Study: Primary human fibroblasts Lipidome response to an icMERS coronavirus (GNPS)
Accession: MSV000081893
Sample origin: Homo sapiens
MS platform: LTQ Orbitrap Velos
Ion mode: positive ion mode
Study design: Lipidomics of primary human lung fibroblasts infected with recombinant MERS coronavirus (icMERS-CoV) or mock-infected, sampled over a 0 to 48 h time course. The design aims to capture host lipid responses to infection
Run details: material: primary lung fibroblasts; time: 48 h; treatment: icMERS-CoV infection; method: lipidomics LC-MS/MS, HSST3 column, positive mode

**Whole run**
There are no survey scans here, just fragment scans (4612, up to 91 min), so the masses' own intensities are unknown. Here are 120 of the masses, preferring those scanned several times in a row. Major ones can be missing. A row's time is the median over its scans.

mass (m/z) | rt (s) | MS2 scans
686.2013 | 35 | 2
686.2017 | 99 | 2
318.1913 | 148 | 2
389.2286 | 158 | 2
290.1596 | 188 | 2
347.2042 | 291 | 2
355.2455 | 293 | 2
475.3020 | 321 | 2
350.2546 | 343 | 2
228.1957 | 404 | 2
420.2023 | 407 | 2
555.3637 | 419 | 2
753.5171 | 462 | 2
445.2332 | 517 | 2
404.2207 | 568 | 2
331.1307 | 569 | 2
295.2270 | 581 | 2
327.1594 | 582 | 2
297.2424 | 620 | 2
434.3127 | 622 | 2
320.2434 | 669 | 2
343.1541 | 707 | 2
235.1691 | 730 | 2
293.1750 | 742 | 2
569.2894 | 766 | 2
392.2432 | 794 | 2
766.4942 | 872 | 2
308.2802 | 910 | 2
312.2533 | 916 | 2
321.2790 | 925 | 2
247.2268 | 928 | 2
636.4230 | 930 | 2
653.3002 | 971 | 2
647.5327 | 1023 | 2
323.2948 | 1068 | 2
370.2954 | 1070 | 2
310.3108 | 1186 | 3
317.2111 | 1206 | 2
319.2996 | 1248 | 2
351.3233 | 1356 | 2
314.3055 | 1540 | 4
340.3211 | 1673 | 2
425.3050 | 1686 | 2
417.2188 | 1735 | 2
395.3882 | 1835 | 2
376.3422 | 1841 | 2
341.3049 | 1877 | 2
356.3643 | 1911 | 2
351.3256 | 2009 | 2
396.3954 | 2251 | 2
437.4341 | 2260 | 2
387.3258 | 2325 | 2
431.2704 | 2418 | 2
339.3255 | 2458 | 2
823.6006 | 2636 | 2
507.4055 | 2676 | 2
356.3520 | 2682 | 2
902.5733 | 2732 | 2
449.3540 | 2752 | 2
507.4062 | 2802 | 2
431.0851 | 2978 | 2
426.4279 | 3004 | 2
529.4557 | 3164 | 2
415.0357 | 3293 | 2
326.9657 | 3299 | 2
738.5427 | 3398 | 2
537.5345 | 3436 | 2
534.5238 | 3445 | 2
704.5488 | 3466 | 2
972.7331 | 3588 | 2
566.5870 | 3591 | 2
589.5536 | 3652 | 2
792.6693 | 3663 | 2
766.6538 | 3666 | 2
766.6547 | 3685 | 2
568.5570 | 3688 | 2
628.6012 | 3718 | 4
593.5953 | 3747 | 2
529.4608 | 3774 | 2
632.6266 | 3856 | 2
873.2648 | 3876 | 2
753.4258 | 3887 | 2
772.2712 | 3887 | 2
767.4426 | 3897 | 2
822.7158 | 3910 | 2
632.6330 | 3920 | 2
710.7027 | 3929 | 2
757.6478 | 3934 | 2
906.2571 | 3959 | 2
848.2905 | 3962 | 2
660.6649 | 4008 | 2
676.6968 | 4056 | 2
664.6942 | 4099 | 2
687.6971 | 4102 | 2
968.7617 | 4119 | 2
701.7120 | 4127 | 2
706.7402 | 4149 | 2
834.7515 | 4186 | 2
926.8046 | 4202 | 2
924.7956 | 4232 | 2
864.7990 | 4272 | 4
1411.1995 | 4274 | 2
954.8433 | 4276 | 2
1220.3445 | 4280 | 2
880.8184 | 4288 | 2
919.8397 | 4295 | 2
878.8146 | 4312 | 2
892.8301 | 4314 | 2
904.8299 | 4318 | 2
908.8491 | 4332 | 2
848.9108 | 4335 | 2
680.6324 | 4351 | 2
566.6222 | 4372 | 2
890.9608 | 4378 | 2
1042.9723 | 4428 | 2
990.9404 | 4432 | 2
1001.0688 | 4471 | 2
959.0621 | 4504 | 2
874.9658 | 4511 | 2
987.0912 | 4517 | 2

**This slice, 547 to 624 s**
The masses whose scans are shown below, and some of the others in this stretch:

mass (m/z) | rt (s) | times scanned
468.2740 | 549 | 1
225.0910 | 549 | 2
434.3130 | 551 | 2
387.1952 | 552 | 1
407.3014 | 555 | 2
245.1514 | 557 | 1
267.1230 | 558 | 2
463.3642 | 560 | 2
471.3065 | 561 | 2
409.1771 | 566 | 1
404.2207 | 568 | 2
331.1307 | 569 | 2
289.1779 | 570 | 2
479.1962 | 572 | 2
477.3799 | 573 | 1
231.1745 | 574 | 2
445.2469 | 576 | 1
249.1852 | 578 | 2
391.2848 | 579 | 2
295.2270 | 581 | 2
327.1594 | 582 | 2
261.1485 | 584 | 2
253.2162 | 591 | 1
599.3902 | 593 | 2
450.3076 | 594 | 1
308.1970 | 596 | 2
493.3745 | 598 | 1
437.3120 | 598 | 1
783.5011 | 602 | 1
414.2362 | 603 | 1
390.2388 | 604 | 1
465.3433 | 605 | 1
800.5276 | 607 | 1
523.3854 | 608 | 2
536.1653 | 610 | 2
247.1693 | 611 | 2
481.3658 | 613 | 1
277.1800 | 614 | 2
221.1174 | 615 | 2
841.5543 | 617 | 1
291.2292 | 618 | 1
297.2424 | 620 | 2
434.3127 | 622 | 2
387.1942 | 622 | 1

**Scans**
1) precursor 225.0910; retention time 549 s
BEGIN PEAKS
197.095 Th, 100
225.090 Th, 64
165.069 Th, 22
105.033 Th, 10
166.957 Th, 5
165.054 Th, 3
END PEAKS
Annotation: [M+H-H2O]+ of C15H14O3; a weak lead is methyl 2-hydroxy-2,2-diphenylacetate, COC(=O)C(O)(c1ccccc1)c1ccccc1 or something close to it.
Peaks:
- 105.033 = C7H5O+
- 165.069 = C13H9+ (C2H4O2 lost)
- 197.095 = C14H13O+ (CO lost)
- 225.090 = C15H13O2+ (precursor)
Candidates for C15H14O3 [M+H-H2O]+, with the chance of each:
- methyl 2-hydroxy-2,2-diphenylacetate, COC(=O)C(O)(c1ccccc1)c1ccccc1, p=50%
- not listed, p=50%

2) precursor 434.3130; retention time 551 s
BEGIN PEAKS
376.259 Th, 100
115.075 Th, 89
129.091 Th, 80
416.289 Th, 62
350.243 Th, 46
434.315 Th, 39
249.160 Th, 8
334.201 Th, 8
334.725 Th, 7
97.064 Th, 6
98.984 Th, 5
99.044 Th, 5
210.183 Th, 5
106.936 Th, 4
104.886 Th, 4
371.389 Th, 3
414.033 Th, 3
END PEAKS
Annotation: No annotation.

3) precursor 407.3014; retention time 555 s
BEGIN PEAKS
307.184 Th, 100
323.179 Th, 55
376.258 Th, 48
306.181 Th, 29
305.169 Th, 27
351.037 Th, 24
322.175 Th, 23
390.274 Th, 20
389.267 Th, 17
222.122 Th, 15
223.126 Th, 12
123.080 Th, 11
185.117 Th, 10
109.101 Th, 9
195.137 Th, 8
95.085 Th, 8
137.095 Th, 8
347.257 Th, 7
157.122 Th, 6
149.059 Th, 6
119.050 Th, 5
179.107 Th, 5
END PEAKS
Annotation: Mass differences fit NH3 to 390.274, CH5N to 376.258. Fragments with one fitting formula: 109.101 C8H13+, 95.085 C7H11+.

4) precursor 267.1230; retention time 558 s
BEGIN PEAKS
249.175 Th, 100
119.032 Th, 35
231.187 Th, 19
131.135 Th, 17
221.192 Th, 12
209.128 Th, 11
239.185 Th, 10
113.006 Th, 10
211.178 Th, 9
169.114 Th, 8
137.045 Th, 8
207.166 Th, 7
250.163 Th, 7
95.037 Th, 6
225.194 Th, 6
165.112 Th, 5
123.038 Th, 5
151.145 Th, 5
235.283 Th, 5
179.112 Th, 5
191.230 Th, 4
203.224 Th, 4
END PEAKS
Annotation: Tentative composition C14H19O5+. A better scan would help confirm this. Much of the strong signal is not assigned to this ion.

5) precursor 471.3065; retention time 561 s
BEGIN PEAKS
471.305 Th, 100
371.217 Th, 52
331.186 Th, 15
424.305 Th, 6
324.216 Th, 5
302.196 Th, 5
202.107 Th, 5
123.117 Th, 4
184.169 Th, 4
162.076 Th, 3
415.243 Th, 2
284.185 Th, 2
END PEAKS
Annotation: Tentative composition C24H43N2O7+.
Peaks:
- 123.117 = C9H15+
- 162.076 = C6H12NO4+
- 184.169 = C11H22NO+
- 202.107 = C9H16NO4+
- 302.196 = C15H28NO5+
- 324.216 = C18H30NO4+
- 331.186 = C15H27N2O6+
- 371.217 = C18H31N2O6+
- 415.243 = C20H35N2O7+ (C4H8 lost)
- 471.305 = C24H43N2O7+ (precursor)

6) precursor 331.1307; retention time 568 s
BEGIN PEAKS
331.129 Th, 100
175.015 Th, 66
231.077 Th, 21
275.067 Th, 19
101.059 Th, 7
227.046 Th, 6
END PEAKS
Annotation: Tentative composition C15H24O6P+.
Peaks:
- 101.059 = C5H9O2+
- 175.015 = C6H8O4P+
- 227.046 = C10H12O4P+
- 231.077 = C10H16O4P+
- 275.067 = C11H16O6P+ (C4H8 lost)
- 331.129 = C15H24O6P+ (precursor)
Candidates for C15H23O6P [M+H]+, with the chance of each:
- CCCCOP(=O)(OCC1(CO)COC1)Oc1ccccc1 (in silico), p=15%
- not listed, p=85%

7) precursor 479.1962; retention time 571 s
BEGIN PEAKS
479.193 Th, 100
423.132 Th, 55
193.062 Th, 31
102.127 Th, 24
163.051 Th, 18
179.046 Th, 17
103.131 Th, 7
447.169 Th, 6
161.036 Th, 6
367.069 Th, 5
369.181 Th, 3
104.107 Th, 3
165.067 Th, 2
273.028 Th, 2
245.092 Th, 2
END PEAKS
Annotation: Tentative composition C21H37O8P2+.
Peaks:
- 161.036 = C6H10O3P+
- 163.051 = C6H12O3P+
- 165.067 = C6H14O3P+
- 179.046 = C6H12O4P+
- 193.062 = C7H14O4P+
- 245.092 = C11H18O4P+
- 273.028 = C7H15O7P2+
- 367.069 = C13H21O8P2+
- 369.181 = C19H30O5P+
- 423.132 = C17H29O8P2+ (C4H8 lost)
- 447.169 = C20H33O7P2+ (CH4O lost)
- 479.193 = C21H37O8P2+ (precursor)

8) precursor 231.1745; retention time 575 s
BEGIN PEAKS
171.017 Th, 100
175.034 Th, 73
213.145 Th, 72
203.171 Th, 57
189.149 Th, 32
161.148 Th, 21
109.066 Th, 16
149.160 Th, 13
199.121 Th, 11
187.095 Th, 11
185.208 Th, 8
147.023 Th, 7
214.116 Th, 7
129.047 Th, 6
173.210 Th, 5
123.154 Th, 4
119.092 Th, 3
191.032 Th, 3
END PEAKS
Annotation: The ion is C16H23O+. A better scan would help confirm this. Much of the strong signal is not assigned to this ion.

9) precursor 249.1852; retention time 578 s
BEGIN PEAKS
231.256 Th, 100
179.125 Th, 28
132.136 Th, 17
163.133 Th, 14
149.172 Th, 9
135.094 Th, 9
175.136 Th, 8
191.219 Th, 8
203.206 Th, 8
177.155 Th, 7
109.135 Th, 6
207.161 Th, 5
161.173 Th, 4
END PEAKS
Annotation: Tentative composition C16H25O2+. A better scan would help confirm this. Much of the strong signal is not assigned to this ion.

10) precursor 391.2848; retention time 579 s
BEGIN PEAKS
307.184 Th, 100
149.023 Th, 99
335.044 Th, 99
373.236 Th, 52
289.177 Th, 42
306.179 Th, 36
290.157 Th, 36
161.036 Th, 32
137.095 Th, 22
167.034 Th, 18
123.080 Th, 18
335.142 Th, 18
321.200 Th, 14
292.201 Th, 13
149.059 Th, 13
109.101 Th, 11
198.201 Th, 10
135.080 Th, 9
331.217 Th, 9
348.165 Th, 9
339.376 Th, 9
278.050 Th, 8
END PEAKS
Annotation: The ion is C24H39O4+. A better scan would help confirm this.

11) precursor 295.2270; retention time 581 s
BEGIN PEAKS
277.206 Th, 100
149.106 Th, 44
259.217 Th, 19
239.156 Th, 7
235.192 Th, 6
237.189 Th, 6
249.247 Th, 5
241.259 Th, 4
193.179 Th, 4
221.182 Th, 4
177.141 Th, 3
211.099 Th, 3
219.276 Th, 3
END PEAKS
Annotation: The ion is C18H31O3+. A better scan would help confirm this. Much of the strong signal is not assigned to this ion.

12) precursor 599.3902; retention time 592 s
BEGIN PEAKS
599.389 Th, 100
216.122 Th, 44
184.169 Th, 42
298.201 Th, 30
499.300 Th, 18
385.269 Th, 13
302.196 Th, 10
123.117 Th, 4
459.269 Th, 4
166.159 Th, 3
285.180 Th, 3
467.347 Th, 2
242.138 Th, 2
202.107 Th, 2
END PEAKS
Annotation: Fragments with one fitting formula: 166.159 C11H20N+, 123.117 C9H15+.

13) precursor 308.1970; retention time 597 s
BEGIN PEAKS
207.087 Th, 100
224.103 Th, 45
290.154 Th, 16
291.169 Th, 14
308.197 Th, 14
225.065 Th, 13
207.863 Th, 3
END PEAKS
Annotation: The ion is C16H26N3O3+. A better scan would help confirm this. Much of the strong signal is not assigned to this ion.

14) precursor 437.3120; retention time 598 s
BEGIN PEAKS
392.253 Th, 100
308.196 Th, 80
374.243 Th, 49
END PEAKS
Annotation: Tentative composition C23H41N4O4+.
Peaks:
- 308.196 = C16H26N3O3+
- 374.243 = C21H32N3O3+
- 392.253 = C21H34N3O4+ (C2H7N lost)

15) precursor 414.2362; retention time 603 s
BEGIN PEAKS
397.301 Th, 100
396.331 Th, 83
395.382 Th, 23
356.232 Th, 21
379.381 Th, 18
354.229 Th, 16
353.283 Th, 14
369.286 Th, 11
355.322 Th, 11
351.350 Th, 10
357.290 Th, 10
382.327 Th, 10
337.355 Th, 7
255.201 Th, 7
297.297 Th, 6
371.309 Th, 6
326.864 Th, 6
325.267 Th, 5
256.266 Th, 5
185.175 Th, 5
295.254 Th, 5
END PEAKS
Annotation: Tentative composition C21H33N3NaO4+. Another ion of the same compound would help confirm this.

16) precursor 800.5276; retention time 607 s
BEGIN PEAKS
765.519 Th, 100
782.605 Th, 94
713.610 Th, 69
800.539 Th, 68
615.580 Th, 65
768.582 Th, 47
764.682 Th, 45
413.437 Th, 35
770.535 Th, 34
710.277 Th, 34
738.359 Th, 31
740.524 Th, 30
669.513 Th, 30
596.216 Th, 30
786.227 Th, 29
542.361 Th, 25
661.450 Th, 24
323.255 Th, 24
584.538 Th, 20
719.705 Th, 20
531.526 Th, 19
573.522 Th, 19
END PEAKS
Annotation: Tentative composition C42H70N7O8+. Another ion of the same compound would help confirm this.

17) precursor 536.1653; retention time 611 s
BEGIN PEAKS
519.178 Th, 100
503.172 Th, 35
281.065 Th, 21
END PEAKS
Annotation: Reads as siloxane background ion. A better scan would help confirm this.

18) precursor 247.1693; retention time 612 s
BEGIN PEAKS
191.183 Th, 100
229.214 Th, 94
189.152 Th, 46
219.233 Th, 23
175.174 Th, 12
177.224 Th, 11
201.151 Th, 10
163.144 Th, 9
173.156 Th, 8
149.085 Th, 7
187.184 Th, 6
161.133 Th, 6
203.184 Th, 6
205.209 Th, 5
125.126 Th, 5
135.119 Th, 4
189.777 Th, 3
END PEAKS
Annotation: The ion is C16H23O2+. A better scan would help confirm this. Much of the strong signal is not assigned to this ion.

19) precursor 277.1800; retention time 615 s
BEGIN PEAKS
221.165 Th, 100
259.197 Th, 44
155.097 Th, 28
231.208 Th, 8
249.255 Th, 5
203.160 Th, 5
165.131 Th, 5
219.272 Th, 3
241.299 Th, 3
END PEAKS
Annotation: The ion is C17H25O3+. A better scan would help confirm this. Much of the strong signal is not assigned to this ion.

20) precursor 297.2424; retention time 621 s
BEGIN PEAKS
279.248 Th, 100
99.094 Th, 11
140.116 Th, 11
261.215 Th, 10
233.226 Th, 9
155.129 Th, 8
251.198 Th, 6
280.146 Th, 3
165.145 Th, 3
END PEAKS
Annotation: The ion is C18H33O3+. A better scan would help confirm this. Much of the strong signal is not assigned to this ion.

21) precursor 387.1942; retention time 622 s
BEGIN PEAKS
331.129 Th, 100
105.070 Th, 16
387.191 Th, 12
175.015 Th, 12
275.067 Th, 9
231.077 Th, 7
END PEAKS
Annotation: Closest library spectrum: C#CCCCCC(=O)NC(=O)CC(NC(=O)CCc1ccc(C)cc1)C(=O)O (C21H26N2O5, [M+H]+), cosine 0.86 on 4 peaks; too weak to name it. Tentative formulas, best first: C19H32O6P+, score 0.11. Mass differences fit C4H8 to 331.129. Fragments with one fitting formula: 105.070 C8H9+.

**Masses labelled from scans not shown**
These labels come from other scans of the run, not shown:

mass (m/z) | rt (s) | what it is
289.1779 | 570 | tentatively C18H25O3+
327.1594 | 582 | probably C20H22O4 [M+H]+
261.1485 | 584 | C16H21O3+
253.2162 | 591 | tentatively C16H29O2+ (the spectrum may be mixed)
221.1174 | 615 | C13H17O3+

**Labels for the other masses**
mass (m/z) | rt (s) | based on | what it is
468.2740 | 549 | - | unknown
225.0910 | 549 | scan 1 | tentatively methyl 2-hydroxy-2,2-diphenylacetate or an isomer, C15H14O3 [M+H-H2O]+
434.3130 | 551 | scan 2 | unknown
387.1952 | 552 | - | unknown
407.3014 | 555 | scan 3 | unknown
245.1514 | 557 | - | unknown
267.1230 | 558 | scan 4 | tentatively C14H19O5+ (the spectrum may be mixed)
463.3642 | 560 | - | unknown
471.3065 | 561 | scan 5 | tentatively C24H43N2O7+
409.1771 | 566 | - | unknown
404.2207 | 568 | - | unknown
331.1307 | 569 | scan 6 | tentatively C15H24O6P+
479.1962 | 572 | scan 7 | tentatively C21H37O8P2+
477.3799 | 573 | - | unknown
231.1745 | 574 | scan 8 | probably C16H23O+ (the spectrum may be mixed)
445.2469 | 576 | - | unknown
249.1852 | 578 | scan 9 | tentatively C16H25O2+ (the spectrum may be mixed)
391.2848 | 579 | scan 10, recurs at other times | probably C24H39O4+ (perhaps background, or a peak's tail)
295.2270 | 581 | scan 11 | probably C18H31O3+ (the spectrum may be mixed)
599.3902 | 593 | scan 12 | unknown
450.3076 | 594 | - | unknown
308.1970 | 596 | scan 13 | probably C16H26N3O3+ (the spectrum may be mixed)
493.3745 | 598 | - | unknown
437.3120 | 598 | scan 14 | tentatively C23H41N4O4+
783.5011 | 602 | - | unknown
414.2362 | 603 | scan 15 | tentatively C21H33N3NaO4+
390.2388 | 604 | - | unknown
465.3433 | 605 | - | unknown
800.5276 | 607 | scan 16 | tentatively C42H70N7O8+
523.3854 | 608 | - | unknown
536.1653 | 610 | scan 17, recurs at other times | probably a siloxane background ion (perhaps background, or a peak's tail)
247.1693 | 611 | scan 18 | probably C16H23O2+ (the spectrum may be mixed)
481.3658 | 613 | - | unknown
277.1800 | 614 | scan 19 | probably C17H25O3+ (the spectrum may be mixed)
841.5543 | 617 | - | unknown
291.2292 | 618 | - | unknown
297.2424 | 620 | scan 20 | probably C18H33O3+ (the spectrum may be mixed)
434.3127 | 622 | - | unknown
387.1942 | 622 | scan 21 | unknown